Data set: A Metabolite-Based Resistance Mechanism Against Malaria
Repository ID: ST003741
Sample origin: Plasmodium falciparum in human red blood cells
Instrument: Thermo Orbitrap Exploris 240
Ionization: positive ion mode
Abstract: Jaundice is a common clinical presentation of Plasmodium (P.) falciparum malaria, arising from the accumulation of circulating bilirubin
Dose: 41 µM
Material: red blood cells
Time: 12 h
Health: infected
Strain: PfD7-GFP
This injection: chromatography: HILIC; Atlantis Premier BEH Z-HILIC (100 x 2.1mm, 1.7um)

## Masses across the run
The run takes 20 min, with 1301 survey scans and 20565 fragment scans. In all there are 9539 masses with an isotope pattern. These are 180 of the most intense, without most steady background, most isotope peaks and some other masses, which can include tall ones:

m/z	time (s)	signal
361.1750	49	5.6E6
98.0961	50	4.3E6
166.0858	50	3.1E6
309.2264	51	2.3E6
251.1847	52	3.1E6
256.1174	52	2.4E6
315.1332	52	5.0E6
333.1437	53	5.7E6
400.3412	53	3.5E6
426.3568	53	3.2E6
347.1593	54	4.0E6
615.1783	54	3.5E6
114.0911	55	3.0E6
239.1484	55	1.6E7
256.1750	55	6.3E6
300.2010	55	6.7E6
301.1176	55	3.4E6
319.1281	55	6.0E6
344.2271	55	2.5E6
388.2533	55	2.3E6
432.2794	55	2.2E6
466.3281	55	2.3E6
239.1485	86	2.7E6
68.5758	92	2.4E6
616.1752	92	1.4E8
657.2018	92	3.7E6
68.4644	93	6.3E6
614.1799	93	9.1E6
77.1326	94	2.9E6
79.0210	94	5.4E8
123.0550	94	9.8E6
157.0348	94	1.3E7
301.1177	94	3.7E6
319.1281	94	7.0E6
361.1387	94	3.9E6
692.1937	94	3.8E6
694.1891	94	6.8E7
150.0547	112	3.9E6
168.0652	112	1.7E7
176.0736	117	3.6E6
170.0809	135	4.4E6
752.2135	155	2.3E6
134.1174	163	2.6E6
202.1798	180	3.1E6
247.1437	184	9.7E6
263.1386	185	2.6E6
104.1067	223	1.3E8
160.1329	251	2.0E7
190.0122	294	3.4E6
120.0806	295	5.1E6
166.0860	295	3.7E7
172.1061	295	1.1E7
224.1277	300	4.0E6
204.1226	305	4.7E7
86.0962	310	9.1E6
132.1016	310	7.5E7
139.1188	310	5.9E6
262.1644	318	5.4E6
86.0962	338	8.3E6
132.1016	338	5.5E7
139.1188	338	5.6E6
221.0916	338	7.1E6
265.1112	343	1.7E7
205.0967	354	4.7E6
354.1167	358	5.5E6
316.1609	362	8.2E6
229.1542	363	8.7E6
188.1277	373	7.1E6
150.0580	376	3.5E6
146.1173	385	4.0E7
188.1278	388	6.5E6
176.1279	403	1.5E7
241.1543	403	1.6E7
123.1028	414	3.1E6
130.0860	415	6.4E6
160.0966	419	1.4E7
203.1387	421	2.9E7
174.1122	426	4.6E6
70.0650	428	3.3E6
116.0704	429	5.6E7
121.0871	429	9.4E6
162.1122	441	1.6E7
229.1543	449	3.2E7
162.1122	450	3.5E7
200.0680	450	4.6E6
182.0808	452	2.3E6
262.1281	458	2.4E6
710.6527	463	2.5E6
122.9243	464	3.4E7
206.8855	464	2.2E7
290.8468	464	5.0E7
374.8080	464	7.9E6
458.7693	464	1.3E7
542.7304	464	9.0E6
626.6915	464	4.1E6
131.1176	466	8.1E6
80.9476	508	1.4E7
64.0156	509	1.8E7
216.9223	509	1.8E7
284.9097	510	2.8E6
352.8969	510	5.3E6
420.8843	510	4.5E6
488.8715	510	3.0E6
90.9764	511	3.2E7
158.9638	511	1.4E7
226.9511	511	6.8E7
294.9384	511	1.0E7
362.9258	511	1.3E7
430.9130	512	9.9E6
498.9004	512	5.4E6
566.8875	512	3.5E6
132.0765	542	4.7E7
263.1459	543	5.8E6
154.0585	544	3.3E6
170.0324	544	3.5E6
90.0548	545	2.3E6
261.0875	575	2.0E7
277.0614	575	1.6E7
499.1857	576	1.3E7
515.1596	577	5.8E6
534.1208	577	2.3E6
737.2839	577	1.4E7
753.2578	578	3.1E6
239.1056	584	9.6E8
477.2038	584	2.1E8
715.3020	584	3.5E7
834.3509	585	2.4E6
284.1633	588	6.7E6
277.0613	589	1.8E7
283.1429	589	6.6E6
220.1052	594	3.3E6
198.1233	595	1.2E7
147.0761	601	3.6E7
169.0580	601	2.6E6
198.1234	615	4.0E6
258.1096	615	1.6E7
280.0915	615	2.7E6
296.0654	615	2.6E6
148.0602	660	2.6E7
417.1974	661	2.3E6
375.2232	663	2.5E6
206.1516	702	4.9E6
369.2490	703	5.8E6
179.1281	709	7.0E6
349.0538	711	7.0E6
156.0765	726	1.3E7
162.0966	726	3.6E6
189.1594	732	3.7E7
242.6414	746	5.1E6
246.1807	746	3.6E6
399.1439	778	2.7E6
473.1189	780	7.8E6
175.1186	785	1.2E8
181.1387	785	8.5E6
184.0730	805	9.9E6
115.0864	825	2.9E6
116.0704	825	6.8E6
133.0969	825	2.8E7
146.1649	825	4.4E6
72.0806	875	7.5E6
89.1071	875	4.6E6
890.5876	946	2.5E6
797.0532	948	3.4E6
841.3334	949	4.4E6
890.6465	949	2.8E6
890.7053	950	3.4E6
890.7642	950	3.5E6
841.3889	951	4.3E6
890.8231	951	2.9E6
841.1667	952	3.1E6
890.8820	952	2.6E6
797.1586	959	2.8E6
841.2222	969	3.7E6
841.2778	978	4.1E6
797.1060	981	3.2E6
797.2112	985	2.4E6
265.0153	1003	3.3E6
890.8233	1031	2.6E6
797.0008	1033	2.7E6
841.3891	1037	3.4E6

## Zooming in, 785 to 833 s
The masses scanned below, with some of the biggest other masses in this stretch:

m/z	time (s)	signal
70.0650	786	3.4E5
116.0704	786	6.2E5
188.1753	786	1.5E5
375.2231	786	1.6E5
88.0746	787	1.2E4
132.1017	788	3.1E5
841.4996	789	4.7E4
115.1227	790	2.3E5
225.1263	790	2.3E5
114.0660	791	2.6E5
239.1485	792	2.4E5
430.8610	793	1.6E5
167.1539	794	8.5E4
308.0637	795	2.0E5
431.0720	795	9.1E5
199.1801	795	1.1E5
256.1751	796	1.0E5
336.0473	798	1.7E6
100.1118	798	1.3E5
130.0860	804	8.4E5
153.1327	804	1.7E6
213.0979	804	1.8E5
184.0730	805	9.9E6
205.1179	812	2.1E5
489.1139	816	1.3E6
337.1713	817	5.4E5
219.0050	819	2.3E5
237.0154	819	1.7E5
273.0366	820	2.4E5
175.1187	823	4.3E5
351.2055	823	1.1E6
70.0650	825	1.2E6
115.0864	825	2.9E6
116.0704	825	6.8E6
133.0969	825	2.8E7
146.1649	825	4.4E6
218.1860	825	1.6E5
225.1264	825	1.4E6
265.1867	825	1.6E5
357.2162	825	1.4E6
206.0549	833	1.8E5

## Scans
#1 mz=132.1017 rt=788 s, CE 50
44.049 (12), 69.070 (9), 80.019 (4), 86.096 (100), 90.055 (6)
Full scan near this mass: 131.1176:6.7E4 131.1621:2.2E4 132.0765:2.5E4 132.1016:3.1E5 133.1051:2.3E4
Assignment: Likely Leucine, CC(C)CC(N)C(=O)O or a close isomer (C6H13NO2, [M+H]+). Confidence 0.81. Class: Carboxylic acids and derivatives.
Peaks: 90.055: C3H8NO2+ (loss of C3H6); 86.096: C5H12N+ (loss of CH2O2); 69.070: C5H9+ (loss of CH5NO2); 44.049: C2H6N+ (loss of C4H8O2)

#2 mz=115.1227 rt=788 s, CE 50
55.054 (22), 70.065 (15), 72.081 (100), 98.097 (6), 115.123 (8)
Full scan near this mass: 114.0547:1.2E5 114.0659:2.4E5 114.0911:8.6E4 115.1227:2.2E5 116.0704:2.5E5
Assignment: Ion C6H15N2+, likely [M+H]+ of C6H14N2; structure open. Confidence 0.74.
Peaks: 115.123: C6H15N2+ precursor; 98.097: C6H12N+ (loss of NH3); 72.081: C4H10N+ (loss of C2H5N); 70.065: C4H8N+ (loss of C2H7N); 55.054: C4H7+ (loss of C2H8N2)
Candidates for C6H14N2 [M+H]+, with the chance of each: 2,4,5-trimethylimidazolidine, CC1NC(C)C(C)N1: 0.05; 2-methyl-1,3-diazepane, CC1NCCCCN1: 0.04; N'-ethenylbutane-1,4-diamine, C=CNCCCCN: 0.04; 2-(aziridin-1-yl)-2-methylpropan-1-amine, CC(C)(CN)N1CC1: 0.03; other: 0.84

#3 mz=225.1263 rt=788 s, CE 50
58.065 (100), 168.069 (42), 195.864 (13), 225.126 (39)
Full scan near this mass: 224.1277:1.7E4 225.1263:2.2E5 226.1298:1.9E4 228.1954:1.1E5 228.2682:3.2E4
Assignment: Ion C8H21N2O3S+, likely [M+H]+ of C8H20N2O3S; structure open. Confidence 0.78.
Peaks: 225.126: C8H21N2O3S+ precursor; 168.069: C5H14NO3S+ (loss of C3H7N); 58.065: C3H8N+

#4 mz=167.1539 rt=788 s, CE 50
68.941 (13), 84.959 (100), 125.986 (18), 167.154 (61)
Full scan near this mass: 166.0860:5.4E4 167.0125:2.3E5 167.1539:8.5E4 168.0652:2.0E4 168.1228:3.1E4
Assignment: Ion formula probably C10H19N2+. Some main peaks are unassigned, so the spectrum may be mixed. The spectrum may be mixed.

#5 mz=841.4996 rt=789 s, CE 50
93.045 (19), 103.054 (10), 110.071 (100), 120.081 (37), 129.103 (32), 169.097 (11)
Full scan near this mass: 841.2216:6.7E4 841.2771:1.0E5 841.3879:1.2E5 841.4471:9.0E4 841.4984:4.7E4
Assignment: By mass alone: 169.097 C8H13N2O2+, 120.081 C8H10N+, 110.071 C5H8N3+, 103.054 C8H7+, 93.045 C5H5N2+. Commonly read as 120.081 (phenylalanine immonium), 110.071 (histidine immonium), though other structures fit. The spectrum may be mixed.

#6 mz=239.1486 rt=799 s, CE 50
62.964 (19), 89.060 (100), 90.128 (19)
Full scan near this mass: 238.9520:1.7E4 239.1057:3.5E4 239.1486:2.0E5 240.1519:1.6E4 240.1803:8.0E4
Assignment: [M+H]+ of C10H22O6; best candidate, uncertain: pentaethylene glycol, OCCOCCOCCOCCOCCO. Confidence 0.52.
Peaks: 89.060: C4H9O2+
Candidates for C10H22O6 [M+H]+, with the chance of each: pentaethylene glycol, OCCOCCOCCOCCOCCO: 0.52; other: 0.48

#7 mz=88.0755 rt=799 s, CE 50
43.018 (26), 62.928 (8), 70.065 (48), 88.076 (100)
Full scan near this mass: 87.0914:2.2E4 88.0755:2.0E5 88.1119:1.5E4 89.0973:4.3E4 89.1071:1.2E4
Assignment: Ion C4H10NO+, likely [M+H]+ of C4H9NO; structure open. Confidence 0.84.
Peaks: 88.076: C4H10NO+ precursor; 70.065: C4H8N+ (loss of H2O); 43.018: C2H3O+ (loss of C2H7N)
Candidates for C4H9NO [M+H]+, with the chance of each: 3-aminobut-3-en-2-ol, C=C(N)C(C)O: 0.14; 2-(1-Aziridinyl)ethanol, OCCN1CC1: 0.05; (1-methylaziridin-2-yl)methanol, CN1CC1CO: 0.04; other: 0.77

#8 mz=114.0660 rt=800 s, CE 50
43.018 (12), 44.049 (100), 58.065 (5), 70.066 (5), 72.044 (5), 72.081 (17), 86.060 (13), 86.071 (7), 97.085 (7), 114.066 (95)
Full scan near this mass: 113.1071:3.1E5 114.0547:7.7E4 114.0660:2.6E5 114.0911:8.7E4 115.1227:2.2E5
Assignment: Likely Creatinine, CN1CC(=O)NC1=N (C4H7N3O, [M+H]+). Confidence 0.87.
Peaks: 114.066: C4H8N3O+ precursor; 86.071: C3H8N3+ (loss of CO); 72.044: C3H6NO+ (loss of CH2N2); 58.065: C3H8N+ (loss of CN2O); 44.049: C2H6N+ (loss of C2H2N2O); 43.018: C2H3O+ (loss of C2H5N3)
Candidates for C4H7N3O [M+H]+, with the chance of each: Creatinine, CN1CC(=O)NC1=N: 0.87; other: 0.13

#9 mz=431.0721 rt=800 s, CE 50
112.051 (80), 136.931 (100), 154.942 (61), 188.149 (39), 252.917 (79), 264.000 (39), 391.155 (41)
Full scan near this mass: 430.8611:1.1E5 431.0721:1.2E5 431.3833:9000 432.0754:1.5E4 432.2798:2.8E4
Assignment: Reads as inorganic or metal-containing ion. A better scan would help confirm this. Confidence 0.78. The spectrum may be mixed.

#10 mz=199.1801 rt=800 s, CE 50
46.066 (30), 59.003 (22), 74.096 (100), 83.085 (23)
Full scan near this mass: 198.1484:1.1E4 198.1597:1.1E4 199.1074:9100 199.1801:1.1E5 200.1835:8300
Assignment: Ion C11H23N2O+, likely [M+H]+ of C11H22N2O; structure open. Confidence 0.85.
Peaks: 83.085: C6H11+; 74.096: C4H12N+; 46.066: C2H8N+
Candidates for C11H22N2O [M+H]+, with the chance of each: 1-butyl-3-cyclohexylurea, CCCCNC(=O)NC1CCCCC1: 0.40; 1-cyclohexyl-3-(2-methylpropyl)urea, CC(C)CNC(=O)NC1CCCCC1: 0.06; 3-cyclohexyl-1,1-diethylurea, CCN(CC)C(=O)NC1CCCCC1: 0.04; other: 0.50

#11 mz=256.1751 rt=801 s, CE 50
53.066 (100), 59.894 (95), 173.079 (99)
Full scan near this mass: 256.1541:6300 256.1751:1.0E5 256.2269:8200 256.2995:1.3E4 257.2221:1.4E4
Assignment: Ion formula C10H26NO6+; adduct and structure open. This ion alone may not settle the call. Some main peaks are unassigned, so the spectrum may be mixed.

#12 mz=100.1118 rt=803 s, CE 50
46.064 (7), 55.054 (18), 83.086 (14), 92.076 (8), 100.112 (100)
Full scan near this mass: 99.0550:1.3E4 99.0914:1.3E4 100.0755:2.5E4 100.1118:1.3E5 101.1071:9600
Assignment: Ion C6H14N+, likely [M+H]+ of C6H13N; structure open. Confidence 0.83.
Peaks: 100.112: C6H14N+ precursor; 83.086: C6H11+ (loss of NH3); 55.054: C4H7+ (loss of C2H7N); 46.064: C2H8N+ (loss of C4H6)
Candidates for C6H13N [M+H]+, with the chance of each: Cyclohexylamine, NC1CCCCC1: 0.37; 1,2-dimethylcyclobutan-1-amine, CC1CCC1(C)N: 0.06; 2,2,3-trimethylcyclopropan-1-amine, CC1C(N)C1(C)C: 0.03; other: 0.54

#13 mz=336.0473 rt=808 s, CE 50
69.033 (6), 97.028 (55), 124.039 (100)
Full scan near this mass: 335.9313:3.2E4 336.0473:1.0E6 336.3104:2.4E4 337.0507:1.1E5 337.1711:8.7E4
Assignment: [M+H]+ of C11H14NO9P: nicotinate mononucleotide, O=C([O-])c1ccc[n+](C2OC(COP(=O)(O)O)C(O)C2O)c1. Confidence 0.95.
Peaks: 124.039: C6H6NO2+; 97.028: C5H5O2+; 69.033: C4H5O+
Candidates for C11H14NO9P [M+H]+, with the chance of each: nicotinate mononucleotide, O=C([O-])c1ccc[n+](C2OC(COP(=O)(O)O)C(O)C2O)c1: 0.95; other: 0.05

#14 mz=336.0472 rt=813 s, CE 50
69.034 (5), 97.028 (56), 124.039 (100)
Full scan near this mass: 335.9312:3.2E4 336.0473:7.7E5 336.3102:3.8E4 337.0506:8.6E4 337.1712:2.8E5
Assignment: [M+H]+ of C11H14NO9P: nicotinate mononucleotide, O=C([O-])c1ccc[n+](C2OC(COP(=O)(O)O)C(O)C2O)c1. Confidence 0.95. Class: Pyrimidine nucleotides.
Peaks: 124.039: C6H6NO2+; 97.028: C5H5O2+; 69.034: C4H5O+
Candidates for C11H14NO9P [M+H]+, with the chance of each: nicotinate mononucleotide, O=C([O-])c1ccc[n+](C2OC(COP(=O)(O)O)C(O)C2O)c1: 0.95; other: 0.05

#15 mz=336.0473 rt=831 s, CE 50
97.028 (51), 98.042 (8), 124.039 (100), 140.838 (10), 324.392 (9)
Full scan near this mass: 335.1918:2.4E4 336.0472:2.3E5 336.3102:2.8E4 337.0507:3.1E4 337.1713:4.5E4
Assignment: [M+H]+ of C11H14NO9P: nicotinate mononucleotide, O=C([O-])c1ccc[n+](C2OC(COP(=O)(O)O)C(O)C2O)c1. Confidence 0.93.
Peaks: 124.039: C6H6NO2+; 97.028: C5H5O2+
Candidates for C11H14NO9P [M+H]+, with the chance of each: nicotinate mononucleotide, O=C([O-])c1ccc[n+](C2OC(COP(=O)(O)O)C(O)C2O)c1: 0.93; other: 0.07

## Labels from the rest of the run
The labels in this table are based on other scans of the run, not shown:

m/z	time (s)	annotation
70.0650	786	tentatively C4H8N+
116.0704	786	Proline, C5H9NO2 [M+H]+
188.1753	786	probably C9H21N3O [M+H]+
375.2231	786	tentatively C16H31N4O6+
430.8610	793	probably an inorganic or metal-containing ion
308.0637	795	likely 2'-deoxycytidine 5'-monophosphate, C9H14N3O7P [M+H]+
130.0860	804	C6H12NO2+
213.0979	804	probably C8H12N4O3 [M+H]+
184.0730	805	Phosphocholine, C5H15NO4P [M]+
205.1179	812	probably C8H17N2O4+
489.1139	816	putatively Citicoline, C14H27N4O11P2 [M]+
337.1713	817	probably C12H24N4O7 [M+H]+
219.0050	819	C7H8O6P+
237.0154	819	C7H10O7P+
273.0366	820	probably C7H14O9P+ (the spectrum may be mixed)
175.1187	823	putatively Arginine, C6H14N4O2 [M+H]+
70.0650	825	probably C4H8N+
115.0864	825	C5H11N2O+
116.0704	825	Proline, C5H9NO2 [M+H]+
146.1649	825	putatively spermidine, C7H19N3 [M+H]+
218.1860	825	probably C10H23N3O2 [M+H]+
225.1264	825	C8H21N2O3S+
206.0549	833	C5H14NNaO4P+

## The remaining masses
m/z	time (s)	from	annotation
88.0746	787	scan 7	probably C4H9NO [M+H]+
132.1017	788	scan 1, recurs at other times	likely Leucine or an isomer, C6H13NO2 [M+H]+ (perhaps background, or a peak's tail)
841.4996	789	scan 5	unlabelled
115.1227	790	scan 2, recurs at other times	probably C6H14N2 [M+H]+ (perhaps background, or a peak's tail)
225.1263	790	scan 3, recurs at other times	probably C8H20N2O3S [M+H]+ (perhaps background, or a peak's tail)
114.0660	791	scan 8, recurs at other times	likely Creatinine, C4H7N3O [M+H]+ (perhaps background, or a peak's tail)
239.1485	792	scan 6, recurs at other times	tentatively pentaethylene glycol, C10H22O6 [M+H]+, usually a lab contaminant (perhaps background, or a peak's tail)
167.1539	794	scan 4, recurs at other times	tentatively C10H19N2+ (the spectrum may be mixed) (perhaps background, or a peak's tail)
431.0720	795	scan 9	probably an inorganic or metal-containing ion
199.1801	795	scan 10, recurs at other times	probably C11H22N2O [M+H]+ (perhaps background, or a peak's tail)
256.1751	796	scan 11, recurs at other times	probably C10H26NO6+ (the spectrum may be mixed) (perhaps background, or a peak's tail)
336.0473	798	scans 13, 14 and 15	nicotinate mononucleotide, C11H14NO9P [M+H]+
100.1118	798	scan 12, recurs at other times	probably C6H13N [M+H]+ (perhaps background, or a peak's tail)
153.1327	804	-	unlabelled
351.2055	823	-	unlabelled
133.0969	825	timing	probably [M+NH4]+ of the molecule that gives 116.0704 (Proline)
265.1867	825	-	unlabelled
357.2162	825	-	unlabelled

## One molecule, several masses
- At 825 s, 2 masses probably come from one molecule, Proline (C5H9NO2): 116.0704 [M+H]+ and 133.0969 [M+NH4]+.